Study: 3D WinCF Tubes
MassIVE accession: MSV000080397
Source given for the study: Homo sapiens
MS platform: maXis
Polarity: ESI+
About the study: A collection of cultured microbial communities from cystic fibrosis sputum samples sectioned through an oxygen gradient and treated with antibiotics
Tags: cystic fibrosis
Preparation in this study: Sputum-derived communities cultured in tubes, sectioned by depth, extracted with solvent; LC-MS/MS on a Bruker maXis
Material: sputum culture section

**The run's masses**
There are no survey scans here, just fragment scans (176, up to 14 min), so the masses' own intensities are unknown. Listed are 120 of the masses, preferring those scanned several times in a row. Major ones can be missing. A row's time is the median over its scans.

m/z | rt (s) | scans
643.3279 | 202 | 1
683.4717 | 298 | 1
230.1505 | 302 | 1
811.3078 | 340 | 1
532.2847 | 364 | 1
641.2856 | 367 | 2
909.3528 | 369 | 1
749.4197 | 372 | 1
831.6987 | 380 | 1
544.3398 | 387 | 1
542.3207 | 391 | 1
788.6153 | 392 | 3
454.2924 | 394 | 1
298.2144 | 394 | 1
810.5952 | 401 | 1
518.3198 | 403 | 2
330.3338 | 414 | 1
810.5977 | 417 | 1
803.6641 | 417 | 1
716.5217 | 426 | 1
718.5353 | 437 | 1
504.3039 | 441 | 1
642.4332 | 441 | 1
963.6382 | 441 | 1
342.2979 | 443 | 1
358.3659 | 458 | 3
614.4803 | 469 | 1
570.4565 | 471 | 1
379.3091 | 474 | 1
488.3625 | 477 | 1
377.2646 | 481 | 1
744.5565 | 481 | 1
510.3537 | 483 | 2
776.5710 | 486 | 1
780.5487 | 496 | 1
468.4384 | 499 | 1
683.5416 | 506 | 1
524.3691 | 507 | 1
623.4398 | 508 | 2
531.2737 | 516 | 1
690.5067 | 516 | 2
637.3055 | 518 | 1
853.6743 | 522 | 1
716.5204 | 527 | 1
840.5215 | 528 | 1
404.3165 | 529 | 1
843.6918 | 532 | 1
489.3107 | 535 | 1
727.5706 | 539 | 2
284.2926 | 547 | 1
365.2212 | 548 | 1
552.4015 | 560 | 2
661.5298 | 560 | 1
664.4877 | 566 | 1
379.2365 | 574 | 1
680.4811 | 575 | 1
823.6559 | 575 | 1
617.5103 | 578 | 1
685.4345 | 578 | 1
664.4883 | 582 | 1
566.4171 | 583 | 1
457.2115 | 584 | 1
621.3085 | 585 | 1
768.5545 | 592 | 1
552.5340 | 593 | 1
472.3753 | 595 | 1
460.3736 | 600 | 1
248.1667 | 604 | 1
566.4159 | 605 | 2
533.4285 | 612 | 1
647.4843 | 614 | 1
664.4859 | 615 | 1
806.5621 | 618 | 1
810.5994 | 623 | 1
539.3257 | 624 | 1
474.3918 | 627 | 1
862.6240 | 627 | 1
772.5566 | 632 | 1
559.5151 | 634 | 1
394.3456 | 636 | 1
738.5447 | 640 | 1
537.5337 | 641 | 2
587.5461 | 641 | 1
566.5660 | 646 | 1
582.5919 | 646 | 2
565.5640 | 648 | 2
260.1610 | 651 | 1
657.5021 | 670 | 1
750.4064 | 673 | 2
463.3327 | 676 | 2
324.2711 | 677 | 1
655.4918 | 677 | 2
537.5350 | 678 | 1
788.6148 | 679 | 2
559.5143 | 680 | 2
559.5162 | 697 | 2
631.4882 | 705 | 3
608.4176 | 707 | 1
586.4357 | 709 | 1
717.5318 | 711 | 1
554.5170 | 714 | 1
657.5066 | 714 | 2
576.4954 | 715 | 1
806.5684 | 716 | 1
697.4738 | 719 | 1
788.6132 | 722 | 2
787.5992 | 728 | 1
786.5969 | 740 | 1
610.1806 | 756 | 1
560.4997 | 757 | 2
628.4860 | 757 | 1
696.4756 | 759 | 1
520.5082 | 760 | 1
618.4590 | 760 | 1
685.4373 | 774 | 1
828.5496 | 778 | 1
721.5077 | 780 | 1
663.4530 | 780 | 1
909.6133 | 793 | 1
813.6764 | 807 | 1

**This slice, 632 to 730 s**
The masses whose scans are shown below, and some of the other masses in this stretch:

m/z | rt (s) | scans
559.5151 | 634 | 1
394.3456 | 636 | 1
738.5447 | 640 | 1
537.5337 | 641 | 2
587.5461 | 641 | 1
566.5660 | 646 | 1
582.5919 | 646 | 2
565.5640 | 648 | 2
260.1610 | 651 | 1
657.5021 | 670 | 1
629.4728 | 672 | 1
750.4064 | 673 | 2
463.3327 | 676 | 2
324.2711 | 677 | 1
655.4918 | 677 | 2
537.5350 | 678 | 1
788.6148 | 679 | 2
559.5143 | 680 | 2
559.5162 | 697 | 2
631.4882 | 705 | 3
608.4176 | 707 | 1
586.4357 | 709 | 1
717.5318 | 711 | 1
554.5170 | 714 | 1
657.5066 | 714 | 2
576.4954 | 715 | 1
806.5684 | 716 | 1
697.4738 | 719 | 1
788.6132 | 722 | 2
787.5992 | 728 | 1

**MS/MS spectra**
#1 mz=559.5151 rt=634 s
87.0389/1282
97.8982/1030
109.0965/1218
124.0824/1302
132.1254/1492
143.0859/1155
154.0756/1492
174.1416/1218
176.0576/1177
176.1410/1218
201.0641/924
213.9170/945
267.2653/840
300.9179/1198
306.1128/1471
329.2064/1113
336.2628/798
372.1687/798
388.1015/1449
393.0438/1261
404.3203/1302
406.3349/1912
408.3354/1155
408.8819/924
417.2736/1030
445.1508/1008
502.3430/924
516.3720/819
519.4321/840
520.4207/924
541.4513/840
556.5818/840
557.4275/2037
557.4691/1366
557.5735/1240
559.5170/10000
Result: Best ion formula, uncertain: C34H68N2NaO2+. This ion alone may not settle the call.

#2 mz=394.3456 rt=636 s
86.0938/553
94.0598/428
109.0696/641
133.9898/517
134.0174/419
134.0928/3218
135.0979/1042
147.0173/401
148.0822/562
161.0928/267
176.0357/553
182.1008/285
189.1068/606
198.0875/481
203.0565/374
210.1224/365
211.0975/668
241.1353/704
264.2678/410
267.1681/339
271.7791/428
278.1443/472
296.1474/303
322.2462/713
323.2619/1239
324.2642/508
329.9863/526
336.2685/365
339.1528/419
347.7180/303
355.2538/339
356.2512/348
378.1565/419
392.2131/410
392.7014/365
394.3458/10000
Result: Composition C28H44N+; not identified further. A better scan would help confirm this.

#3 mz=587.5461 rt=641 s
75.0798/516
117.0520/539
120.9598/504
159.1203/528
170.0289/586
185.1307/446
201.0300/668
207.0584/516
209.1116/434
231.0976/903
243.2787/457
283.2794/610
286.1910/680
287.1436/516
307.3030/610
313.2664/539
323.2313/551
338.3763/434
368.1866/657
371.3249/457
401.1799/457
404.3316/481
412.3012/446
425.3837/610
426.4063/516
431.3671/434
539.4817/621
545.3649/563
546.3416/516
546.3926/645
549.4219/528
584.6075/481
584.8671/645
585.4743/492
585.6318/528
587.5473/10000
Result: Best ion formula, uncertain: C36H72N2NaO2+. This ion alone may not settle the call.

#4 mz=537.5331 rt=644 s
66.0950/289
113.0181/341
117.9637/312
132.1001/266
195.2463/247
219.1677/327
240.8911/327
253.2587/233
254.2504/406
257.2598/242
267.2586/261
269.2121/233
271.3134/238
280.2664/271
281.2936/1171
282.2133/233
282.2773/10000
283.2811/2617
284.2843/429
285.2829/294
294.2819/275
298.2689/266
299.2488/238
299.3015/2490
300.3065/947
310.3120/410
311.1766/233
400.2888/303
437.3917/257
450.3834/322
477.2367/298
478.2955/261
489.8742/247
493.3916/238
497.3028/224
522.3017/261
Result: Ion C34H69N2O2+, likely [M+H]+ of C34H68N2O2; structure open. A better scan would help confirm this.
Structure candidates for C34H68N2O2 [M+H]+, most likely first:
  N-[2-(hexadecanoylamino)ethyl]hexadecanamide, CCCCCCCCCCCCCCCC(=O)NCCNC(=O)CCCCCCCCCCCCCCC 22%
  2-hexyl-N-[2-(2-hexyldecanoylamino)ethyl]decanamide, CCCCCCCCC(CCCCCC)C(=O)NCCNC(=O)C(CCCCCC)CCCCCCCC 3%
  other 75%
Peak assignments:
  310.3120 = C20H40NO+
  282.2773 = C18H36NO+
  281.2936 = C18H37N2+

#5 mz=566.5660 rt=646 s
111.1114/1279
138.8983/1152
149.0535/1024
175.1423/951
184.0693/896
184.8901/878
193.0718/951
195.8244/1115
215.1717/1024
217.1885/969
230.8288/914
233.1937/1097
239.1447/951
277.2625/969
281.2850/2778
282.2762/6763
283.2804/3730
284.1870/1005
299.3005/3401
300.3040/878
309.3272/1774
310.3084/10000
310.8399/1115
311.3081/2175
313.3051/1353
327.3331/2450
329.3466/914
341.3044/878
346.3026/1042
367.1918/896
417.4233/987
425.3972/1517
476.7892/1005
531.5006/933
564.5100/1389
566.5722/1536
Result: Best ion formula, uncertain: C36H73N2O2+. The selected precursor is its M+1 isotope peak.

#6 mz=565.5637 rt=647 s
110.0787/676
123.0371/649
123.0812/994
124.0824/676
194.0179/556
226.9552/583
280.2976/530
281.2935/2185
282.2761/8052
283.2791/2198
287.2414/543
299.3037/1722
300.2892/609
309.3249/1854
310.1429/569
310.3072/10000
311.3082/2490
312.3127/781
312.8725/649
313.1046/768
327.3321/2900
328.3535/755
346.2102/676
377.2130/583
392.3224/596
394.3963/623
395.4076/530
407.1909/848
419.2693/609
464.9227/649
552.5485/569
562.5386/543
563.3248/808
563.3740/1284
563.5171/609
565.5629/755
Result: Best ion formula, uncertain: C36H73N2O2+.
Structure candidates for C36H72N2O2 [M+H]+, most likely first:
  N-[2-(hexadecanoylamino)ethyl]octadecanamide, CCCCCCCCCCCCCCCCCC(=O)NCCNC(=O)CCCCCCCCCCCCCCC 29%
  N-[4-(hexadecanoylamino)butyl]hexadecanamide, CCCCCCCCCCCCCCCC(=O)NCCCCNC(=O)CCCCCCCCCCCCCCC 5%
  other 66%
Peak assignments:
  565.5629 = C36H73N2O2+ (precursor)
  328.3535 = C21H46NO+
  310.3072 = C20H40NO+
  309.3249 = C20H41N2+
  300.2892 = C18H38NO2+
  299.3037 = C18H39N2O+
  282.2761 = C18H36NO+
  281.2935 = C18H37N2+
  280.2976 = C19H38N+
  123.0812 = C8H11O+

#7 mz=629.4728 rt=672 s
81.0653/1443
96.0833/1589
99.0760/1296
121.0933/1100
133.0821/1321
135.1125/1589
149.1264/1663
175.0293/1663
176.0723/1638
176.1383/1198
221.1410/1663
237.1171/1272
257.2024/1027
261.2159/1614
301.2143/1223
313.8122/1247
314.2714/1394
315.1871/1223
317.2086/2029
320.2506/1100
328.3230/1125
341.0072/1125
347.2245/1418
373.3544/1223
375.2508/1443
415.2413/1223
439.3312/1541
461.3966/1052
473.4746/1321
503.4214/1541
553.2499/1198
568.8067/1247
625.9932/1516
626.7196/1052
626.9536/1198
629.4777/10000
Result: Best ion formula, uncertain: C37H66NaO6+. This ion alone may not settle the call. Much of the strong signal is not assigned to this ion.

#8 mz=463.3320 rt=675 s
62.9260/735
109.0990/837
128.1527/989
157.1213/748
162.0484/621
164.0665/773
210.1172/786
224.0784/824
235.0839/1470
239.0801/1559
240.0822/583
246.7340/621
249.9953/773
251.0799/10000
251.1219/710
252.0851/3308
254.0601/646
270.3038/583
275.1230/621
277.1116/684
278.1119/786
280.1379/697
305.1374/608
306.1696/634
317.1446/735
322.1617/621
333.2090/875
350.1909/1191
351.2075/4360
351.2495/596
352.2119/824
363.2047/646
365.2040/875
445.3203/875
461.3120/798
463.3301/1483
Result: Best ion formula, uncertain: C30H43N2O2+.
Structure candidates for C30H42N2O2 [M+H]+, most likely first:
  1,4-bis(2-ethylhexylamino)anthracene-9,10-dione, CCCCC(CC)CNc1ccc(NCC(CC)CCCC)c2c1C(=O)c1ccccc1C2=O 20%
  1,4-bis(octylamino)anthracene-9,10-dione, CCCCCCCCNc1ccc(NCCCCCCCC)c2c1C(=O)c1ccccc1C2=O 9%
  1-(2-ethylhexylamino)-4-(octylamino)anthracene-9,10-dione, CCCCCCCCNc1ccc(NCC(CC)CCCC)c2c1C(=O)c1ccccc1C2=O 5%
  7-(dioctylamino)-3-pyridin-4-ylchromen-2-one, CCCCCCCCN(CCCCCCCC)c1ccc2cc(-c3ccncc3)c(=O)oc2c1 4%
  1,5-bis(octylamino)anthracene-9,10-dione, CCCCCCCCNc1cccc2c1C(=O)c1cccc(NCCCCCCCC)c1C2=O 3%
  other 59%
Peak assignments:
  463.3301 = C30H43N2O2+ (precursor)
  445.3203 = C30H41N2O+ loss of H2O
  363.2047 = C23H27N2O2+
  351.2075 = C22H27N2O2+
  251.0799 = C15H11N2O2+
  239.0801 = C14H11N2O2+
  235.0839 = C15H11N2O+
  157.1213 = C9H17O2+

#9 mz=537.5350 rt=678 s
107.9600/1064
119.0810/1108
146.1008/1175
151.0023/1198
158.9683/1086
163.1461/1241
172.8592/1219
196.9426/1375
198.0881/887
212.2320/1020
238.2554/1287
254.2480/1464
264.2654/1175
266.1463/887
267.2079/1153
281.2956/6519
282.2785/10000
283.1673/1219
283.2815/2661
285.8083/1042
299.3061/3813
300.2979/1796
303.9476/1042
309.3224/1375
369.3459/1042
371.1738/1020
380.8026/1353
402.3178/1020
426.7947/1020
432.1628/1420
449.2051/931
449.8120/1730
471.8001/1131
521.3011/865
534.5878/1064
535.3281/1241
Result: Best ion formula, uncertain: C34H69N2O2+.

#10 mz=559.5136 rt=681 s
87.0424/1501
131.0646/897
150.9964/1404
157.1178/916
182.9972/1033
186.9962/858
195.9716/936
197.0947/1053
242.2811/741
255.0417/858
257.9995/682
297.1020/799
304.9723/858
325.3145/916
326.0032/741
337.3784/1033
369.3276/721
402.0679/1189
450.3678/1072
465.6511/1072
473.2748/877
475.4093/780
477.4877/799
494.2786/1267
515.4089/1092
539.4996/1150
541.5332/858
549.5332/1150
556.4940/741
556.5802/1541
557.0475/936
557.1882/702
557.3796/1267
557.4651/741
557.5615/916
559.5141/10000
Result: Best ion formula, uncertain: C34H68N2NaO2+. This ion alone may not settle the call.

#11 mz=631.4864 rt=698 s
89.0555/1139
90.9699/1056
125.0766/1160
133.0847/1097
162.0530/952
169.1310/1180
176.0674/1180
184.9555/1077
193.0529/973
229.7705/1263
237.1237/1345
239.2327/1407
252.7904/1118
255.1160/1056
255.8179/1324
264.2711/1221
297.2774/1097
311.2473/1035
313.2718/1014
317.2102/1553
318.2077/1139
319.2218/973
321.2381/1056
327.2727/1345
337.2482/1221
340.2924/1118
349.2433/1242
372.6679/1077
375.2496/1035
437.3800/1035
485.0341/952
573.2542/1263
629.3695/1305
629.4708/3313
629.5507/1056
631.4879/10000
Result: Best ion formula, uncertain: C37H68NaO6+. This ion alone may not settle the call.

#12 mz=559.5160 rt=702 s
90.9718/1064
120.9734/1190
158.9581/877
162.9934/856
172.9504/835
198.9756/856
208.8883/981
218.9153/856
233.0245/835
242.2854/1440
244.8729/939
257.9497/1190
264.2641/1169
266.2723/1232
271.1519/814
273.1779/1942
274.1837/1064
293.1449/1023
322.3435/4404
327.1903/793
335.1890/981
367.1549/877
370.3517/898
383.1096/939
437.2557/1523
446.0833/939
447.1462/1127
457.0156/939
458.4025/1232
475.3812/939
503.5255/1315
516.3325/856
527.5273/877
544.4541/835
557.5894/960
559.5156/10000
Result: Best ion formula, uncertain: C34H68N2NaO2+. This ion alone may not settle the call.

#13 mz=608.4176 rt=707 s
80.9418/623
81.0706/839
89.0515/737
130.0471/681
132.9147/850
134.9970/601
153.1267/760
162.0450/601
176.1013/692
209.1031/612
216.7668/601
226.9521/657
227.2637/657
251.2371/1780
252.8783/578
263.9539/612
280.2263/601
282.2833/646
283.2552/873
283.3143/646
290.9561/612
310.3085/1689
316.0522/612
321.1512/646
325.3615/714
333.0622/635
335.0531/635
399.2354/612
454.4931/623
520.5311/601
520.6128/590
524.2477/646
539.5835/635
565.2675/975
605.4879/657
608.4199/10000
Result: Best ion formula, uncertain: C38H55N3NaO2+. This ion alone may not settle the call.

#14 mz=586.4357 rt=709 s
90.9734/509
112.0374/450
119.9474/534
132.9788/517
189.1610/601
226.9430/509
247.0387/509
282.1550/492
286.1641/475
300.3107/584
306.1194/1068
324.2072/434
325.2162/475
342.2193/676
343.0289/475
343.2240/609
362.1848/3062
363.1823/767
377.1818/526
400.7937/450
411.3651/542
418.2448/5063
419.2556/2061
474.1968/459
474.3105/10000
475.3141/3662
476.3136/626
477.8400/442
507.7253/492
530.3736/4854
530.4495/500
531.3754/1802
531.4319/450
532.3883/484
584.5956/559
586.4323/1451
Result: Best ion formula, uncertain: C38H56N3O2+. A better scan would help confirm this.
Peak assignments:
  586.4323 = C38H56N3O2+ (precursor)
  532.3883 = C34H50N3O2+ loss of C4H6
  531.4319 = C36H55N2O+ loss of C2HNO
  530.4495 = C36H56N3+ loss of C2O2
  530.3736 = C34H48N3O2+ loss of C4H8
  474.3105 = C30H40N3O2+
  418.2448 = C26H32N3O2+
  362.1848 = C22H24N3O2+
  325.2162 = C22H29O2+
  324.2072 = C20H26N3O+

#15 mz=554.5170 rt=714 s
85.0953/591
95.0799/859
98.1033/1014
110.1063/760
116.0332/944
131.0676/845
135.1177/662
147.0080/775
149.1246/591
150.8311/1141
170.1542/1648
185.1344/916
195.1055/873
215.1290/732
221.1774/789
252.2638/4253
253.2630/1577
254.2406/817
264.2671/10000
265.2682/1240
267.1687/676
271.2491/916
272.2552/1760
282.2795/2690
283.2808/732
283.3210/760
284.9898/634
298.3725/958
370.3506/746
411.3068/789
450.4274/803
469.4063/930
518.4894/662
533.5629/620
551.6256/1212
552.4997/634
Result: Probably Cer 34:1;O3, C34H67NO4, as [M+H]+.
Peak assignments:
  518.4894 = C34H64NO2+ loss of 2 H2O
  450.4274 = C29H56NO2+
  282.2795 = C18H36NO+
  272.2552 = C16H34NO2+
  264.2671 = C18H34N+
  170.1542 = C10H20NO+
  135.1177 = C10H15+
  116.0332 = C4H6NO3+

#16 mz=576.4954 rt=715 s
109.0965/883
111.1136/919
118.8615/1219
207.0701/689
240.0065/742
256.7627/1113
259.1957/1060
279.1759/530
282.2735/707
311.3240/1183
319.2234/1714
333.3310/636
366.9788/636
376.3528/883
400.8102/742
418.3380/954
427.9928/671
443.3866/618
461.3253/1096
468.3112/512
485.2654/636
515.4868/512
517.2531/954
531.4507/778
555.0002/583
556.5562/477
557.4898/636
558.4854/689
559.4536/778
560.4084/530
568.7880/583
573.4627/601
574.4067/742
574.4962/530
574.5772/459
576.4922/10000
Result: Comes out with scan 15, and together they fit one molecule, C34H67NO4, as [M+H]+ there and [M+Na]+ here. That would make the ion C34H67NNaO4+.

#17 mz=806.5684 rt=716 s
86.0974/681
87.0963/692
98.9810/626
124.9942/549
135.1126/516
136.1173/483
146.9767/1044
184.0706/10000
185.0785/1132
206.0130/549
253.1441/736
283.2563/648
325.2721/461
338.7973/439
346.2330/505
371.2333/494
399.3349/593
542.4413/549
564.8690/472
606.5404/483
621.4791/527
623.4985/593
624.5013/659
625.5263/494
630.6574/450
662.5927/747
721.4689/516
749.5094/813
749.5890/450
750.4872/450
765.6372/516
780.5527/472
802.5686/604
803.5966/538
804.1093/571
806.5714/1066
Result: Composition C46H81NO8P+; not identified further.

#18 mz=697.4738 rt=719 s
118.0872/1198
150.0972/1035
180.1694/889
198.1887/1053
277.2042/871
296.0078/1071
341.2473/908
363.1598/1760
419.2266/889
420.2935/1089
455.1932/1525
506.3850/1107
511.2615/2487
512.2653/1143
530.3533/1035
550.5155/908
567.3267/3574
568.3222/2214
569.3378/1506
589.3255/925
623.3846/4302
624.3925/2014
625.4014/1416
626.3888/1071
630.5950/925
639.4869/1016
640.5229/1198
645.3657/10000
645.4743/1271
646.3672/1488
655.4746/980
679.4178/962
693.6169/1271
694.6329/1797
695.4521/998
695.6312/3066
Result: Best ion formula, uncertain: C37H71NaO8P+. This ion alone may not settle the call. Much of the strong signal is not assigned to this ion.

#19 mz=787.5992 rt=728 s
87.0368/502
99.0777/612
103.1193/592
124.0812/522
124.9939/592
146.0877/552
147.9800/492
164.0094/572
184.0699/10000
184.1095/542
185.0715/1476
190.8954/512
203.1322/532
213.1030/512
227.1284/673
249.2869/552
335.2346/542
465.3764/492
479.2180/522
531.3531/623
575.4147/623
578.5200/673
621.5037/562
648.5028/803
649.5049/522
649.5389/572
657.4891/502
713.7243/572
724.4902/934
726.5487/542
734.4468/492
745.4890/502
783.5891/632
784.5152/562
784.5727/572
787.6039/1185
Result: Best ion formula, uncertain: C43H84N2O8P+. A better scan would help confirm this.

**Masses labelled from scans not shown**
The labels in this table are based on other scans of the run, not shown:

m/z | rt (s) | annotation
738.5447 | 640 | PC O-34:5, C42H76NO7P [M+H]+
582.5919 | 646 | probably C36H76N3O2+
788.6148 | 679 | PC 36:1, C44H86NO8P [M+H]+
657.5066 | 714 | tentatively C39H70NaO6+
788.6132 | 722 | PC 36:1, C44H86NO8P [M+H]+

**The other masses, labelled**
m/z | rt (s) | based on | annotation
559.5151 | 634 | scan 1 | tentatively C34H68N2NaO2+
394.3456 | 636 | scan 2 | probably C28H44N+
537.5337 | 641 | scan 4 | probably C34H68N2O2 [M+H]+
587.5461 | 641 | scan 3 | tentatively C36H72N2NaO2+
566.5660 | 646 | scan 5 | perhaps an isotope peak of C36H73N2O2+
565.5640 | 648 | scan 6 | tentatively C36H73N2O2+
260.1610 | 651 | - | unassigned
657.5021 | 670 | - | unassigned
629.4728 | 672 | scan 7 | tentatively C37H66NaO6+ (the spectrum may be mixed)
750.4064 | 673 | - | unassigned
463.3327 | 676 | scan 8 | tentatively C30H43N2O2+
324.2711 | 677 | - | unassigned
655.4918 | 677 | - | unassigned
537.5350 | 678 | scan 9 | tentatively C34H69N2O2+
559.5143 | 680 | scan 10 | tentatively C34H68N2NaO2+
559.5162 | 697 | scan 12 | tentatively C34H68N2NaO2+
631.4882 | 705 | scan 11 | tentatively C37H68NaO6+
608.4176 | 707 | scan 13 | tentatively C38H55N3NaO2+
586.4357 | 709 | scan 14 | tentatively C38H56N3O2+
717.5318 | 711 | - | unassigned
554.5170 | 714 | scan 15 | likely Cer 34:1;O3, C34H67NO4 [M+H]+
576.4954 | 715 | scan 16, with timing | probably [M+Na]+ of the molecule that gives 554.5170 (likely Cer 34:1;O3)
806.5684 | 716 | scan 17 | probably C46H81NO8P+
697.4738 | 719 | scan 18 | tentatively C37H71NaO8P+ (the spectrum may be mixed)
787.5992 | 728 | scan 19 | tentatively C43H84N2O8P+

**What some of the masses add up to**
- At 714 s, 2 masses probably come from one molecule, likely Cer 34:1;O3 (C34H67NO4): 554.5170 [M+H]+ and 576.4954 [M+Na]+.